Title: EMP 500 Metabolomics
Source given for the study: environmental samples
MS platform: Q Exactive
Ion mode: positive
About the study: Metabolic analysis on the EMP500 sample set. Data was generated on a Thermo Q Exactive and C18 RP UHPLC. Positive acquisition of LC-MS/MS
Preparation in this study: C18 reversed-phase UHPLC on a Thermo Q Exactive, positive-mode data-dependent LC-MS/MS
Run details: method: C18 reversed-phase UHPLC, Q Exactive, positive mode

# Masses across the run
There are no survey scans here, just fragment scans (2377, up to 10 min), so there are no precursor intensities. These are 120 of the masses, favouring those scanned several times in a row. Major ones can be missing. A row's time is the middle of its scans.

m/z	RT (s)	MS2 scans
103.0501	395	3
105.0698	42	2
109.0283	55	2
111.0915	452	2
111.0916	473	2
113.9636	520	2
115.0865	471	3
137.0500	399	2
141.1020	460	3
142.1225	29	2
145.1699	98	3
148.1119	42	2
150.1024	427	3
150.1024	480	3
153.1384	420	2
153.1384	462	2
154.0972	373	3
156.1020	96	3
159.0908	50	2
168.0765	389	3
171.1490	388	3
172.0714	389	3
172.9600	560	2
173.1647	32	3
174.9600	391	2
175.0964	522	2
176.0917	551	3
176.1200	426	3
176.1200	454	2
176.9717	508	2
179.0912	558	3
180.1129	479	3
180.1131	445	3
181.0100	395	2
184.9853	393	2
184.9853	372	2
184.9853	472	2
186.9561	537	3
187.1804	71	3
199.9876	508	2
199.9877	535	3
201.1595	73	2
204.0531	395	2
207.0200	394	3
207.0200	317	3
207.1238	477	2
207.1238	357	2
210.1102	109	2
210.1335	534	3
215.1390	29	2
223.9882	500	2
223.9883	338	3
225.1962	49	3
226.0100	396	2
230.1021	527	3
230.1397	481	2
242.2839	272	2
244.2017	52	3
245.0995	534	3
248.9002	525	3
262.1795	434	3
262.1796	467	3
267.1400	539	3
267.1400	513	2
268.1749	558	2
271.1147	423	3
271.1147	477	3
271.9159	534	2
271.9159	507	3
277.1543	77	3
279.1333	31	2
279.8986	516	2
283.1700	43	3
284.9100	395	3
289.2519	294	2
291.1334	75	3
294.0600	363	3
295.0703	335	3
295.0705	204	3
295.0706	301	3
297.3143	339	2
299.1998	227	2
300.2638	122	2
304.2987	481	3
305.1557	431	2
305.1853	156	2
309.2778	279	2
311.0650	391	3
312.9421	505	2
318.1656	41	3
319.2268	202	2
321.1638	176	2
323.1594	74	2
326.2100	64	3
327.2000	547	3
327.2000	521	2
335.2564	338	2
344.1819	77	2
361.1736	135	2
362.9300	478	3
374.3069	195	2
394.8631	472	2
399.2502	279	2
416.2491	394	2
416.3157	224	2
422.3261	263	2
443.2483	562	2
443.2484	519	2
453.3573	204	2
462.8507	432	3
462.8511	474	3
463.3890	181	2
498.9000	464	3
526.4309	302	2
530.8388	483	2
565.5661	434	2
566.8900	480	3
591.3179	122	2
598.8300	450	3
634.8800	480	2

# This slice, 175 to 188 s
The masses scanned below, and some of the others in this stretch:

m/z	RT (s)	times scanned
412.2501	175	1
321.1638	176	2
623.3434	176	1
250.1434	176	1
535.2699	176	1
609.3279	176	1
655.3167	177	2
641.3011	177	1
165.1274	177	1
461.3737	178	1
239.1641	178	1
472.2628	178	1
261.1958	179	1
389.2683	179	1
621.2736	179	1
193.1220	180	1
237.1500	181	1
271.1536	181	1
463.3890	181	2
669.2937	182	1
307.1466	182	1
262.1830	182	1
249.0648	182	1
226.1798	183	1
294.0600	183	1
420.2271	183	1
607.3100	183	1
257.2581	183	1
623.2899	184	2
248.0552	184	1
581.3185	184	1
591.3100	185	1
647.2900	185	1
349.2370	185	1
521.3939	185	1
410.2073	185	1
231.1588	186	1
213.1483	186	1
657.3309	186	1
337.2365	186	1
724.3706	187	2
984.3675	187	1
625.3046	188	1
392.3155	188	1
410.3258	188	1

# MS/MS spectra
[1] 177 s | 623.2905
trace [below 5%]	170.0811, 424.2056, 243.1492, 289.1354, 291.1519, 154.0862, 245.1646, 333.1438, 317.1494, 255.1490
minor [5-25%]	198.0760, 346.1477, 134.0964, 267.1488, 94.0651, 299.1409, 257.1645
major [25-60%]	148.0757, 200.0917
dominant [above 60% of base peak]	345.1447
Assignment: By mass alone: 134.0964 C9H12N+, 94.0651 C6H8N+.

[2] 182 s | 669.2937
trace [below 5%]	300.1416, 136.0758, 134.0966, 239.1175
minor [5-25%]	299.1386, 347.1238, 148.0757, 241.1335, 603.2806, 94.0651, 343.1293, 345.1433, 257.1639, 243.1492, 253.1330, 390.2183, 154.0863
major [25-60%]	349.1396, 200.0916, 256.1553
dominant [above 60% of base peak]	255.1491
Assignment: By mass alone: 154.0863 C8H12NO2+, 94.0651 C6H8N+.

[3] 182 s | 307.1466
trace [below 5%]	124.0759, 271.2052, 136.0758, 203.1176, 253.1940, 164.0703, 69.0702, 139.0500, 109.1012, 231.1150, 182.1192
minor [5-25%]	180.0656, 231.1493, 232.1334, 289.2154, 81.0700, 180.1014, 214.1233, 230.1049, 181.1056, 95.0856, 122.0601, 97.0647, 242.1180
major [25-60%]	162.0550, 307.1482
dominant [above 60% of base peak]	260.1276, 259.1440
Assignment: Losses from the precursor: CH4S to 259.1440. By mass alone: 122.0601 C7H8NO+, 95.0856 C7H11+, 81.0700 C6H9+.

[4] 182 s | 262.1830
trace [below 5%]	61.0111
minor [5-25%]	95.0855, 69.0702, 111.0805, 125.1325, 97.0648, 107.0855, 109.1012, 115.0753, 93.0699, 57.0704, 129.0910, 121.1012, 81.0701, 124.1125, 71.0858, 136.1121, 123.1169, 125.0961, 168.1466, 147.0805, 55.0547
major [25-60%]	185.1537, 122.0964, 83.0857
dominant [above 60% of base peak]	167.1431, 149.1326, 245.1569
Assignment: Level 4: C13H28NO2S+.

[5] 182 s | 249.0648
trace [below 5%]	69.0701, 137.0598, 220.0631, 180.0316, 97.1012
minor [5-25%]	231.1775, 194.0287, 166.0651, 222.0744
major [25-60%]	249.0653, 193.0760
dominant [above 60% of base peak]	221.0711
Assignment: Likely calcium adduct ion: CaC9H13N4O2+. Estimated probability 0.64.

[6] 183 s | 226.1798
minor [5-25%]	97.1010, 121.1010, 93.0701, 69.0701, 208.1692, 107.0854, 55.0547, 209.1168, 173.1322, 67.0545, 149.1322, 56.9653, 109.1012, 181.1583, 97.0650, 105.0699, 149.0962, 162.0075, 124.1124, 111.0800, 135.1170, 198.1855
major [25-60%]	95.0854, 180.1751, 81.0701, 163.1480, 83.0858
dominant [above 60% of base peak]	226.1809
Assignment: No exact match. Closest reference: FA 13:1;O2 ([M+H-H2O]+ 227.1642), shifted by -0.9840 (+HN -O). That gives C13H24NO2+. The formula is firmer than the structure.

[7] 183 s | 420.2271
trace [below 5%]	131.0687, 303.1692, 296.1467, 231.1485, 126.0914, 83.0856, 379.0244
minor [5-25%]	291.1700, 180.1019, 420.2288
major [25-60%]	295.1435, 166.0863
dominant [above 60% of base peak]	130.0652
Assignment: By mass alone: 130.0652 C9H8N+. Often a marker: 130.0652 (indole methylene); isomers are possible. Formula candidates: C25H30N3O3+ 0.69. Top candidate: [M+H]+ of C25H29N3O3.

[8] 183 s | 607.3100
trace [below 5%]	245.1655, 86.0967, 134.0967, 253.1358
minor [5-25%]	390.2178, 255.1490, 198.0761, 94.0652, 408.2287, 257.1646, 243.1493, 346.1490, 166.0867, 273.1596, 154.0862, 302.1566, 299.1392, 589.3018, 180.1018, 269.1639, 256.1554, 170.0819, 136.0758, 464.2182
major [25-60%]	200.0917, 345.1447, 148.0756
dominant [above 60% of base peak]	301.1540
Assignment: [M+H]+ of C33H42N4O7; a weak lead is C=CC1=C(C)C(Cc2[nH]c(Cc3[nH]c(C=C4NC(=O)C(C)C4CC)c(C)c3CC(O)C(=O)O)c(CCC(=O)O)c2C)NC1=O or something close to it. Estimated probability 0.51. Likely class: Tetrapyrroles and derivatives.

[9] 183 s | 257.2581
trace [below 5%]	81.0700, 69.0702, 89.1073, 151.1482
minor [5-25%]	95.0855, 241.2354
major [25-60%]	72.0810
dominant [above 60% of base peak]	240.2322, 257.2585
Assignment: Losses from the precursor: NH3 to 240.2322. Tentatively the lipid FA 11:0 amide of putrescine (C15H32N2O, [M+H]+). Estimated probability 0.79.

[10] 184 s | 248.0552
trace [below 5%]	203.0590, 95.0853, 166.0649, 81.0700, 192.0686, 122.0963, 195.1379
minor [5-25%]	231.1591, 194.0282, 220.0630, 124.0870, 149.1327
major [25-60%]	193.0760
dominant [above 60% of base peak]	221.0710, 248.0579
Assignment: Unassigned.

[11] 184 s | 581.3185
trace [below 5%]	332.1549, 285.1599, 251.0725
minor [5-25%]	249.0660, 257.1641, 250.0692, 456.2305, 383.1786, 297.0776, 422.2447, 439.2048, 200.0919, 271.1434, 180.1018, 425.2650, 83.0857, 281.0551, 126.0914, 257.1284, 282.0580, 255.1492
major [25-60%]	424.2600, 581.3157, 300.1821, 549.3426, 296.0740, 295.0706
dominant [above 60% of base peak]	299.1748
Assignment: By mass alone: 126.0914 C7H12NO+, 83.0857 C6H11+.

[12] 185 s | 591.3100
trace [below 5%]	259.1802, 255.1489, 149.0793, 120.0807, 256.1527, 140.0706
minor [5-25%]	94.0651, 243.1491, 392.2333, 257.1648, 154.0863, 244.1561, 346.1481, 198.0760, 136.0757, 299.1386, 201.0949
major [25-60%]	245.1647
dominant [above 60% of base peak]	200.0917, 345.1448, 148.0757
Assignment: By mass alone: 154.0863 C8H12NO2+, 136.0757 C8H10NO+, 94.0651 C6H8N+.

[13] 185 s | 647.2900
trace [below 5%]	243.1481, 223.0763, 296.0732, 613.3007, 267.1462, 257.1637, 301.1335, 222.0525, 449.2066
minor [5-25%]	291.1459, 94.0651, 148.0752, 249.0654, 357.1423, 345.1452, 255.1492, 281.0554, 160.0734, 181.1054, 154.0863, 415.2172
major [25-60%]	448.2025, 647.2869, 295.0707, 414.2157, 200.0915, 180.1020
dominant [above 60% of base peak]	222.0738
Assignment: Ion formula probably C33H44N4NaO6S+. This ion alone may not settle the call. Estimated probability 0.75.

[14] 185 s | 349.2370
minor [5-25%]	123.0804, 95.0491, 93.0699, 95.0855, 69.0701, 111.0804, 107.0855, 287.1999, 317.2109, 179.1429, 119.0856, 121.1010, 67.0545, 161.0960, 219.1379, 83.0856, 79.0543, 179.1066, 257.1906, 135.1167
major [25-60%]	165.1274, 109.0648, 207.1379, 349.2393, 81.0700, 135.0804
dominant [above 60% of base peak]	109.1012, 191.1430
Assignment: Ion formula C21H33O4+; adduct and structure open. Estimated probability 1.00.

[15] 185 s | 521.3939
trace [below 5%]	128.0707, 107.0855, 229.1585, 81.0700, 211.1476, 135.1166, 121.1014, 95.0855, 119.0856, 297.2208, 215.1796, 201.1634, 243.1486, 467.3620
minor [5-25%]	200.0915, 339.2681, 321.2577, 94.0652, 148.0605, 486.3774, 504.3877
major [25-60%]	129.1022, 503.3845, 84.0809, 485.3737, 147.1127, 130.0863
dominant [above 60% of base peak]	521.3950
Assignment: Ion C30H53N2O5+, likely [M+H]+ of C30H52N2O5; structure open. Estimated probability 0.96. Likely class: Steroids and steroid derivatives.

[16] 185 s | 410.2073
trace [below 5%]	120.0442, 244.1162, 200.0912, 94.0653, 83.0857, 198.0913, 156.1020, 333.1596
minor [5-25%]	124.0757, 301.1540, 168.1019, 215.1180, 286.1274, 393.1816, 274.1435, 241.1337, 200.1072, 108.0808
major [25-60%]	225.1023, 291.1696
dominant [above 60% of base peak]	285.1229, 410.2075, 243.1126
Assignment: Ion formula C23H28N3O4+; adduct and structure open. Estimated probability 0.99.

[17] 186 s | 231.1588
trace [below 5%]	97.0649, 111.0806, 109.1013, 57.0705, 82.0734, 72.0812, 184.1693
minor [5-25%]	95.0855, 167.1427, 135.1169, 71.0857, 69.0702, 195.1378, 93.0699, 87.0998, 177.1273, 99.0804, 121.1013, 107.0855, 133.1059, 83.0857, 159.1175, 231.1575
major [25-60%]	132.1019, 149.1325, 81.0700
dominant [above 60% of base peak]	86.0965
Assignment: Losses from the precursor: 2 H2O to 195.1378, CH2O2 + H2O to 167.1427. By mass alone: 95.0855 C7H11+, 86.0965 C5H12N+, 81.0700 C6H9+, 71.0857 C5H11+, 69.0702 C5H9+. Often a marker: 86.0965 (leucine or isoleucine immonium); isomers are possible.

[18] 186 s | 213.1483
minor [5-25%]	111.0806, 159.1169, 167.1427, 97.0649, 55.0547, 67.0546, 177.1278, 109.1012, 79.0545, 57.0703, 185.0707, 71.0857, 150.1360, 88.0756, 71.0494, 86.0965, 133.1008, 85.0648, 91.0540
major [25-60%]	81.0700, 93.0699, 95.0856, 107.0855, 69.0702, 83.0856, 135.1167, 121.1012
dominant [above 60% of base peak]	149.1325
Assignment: Ion formula C12H21O3+; adduct and structure open. Estimated probability 1.00.
Candidates for C12H22O4 [M+H-H2O]+, with the chance of each:
- Dodecanedioic acid, O=C(O)CCCCCCCCCCC(=O)O (0.13)
- none of these (0.87)

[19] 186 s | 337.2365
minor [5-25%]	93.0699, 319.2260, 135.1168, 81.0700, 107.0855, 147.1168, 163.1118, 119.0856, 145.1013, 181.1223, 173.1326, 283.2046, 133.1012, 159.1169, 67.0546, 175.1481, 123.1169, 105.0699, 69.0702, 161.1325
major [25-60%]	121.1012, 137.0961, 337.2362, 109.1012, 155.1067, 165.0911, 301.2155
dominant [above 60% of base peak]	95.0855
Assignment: Ion formula C20H33O4+; adduct and structure open. Estimated probability 1.00.

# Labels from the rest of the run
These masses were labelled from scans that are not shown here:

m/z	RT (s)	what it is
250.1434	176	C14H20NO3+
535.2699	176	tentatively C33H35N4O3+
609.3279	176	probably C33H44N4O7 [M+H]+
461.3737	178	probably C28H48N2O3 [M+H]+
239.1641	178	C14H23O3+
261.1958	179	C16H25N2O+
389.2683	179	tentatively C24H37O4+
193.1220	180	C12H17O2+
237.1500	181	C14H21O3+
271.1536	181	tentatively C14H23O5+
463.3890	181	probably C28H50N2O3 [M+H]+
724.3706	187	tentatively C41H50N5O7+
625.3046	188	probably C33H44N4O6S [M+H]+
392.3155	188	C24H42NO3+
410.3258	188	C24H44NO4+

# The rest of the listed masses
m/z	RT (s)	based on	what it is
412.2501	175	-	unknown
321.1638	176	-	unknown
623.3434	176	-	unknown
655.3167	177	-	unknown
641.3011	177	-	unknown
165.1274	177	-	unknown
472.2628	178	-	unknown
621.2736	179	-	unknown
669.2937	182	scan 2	unknown
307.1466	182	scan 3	unknown
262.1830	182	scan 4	C13H28NO2S+
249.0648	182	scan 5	probably a calcium adduct ion
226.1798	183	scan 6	C13H24NO2+
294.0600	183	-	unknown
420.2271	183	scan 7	unknown
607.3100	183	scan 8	tentatively C=CC1=C(C)C(Cc2[nH]c(Cc3[nH]c(C=C4NC(=O)C(C)C4CC)c(C)c3CC(O)C(=O)O)c(CCC(=O)O)c2C)NC1=O or an isomer, C33H42N4O7 [M+H]+
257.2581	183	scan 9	tentatively FA 11:0 amide of putrescine, C15H32N2O [M+H]+
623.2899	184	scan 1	unknown
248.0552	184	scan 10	unknown
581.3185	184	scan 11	unknown
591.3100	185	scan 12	unknown
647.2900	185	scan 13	tentatively C33H44N4NaO6S+
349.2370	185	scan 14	C21H33O4+
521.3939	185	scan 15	probably C30H52N2O5 [M+H]+
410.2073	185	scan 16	C23H28N3O4+
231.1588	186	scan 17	unknown
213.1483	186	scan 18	C12H21O3+
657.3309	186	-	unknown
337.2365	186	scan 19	C20H33O4+
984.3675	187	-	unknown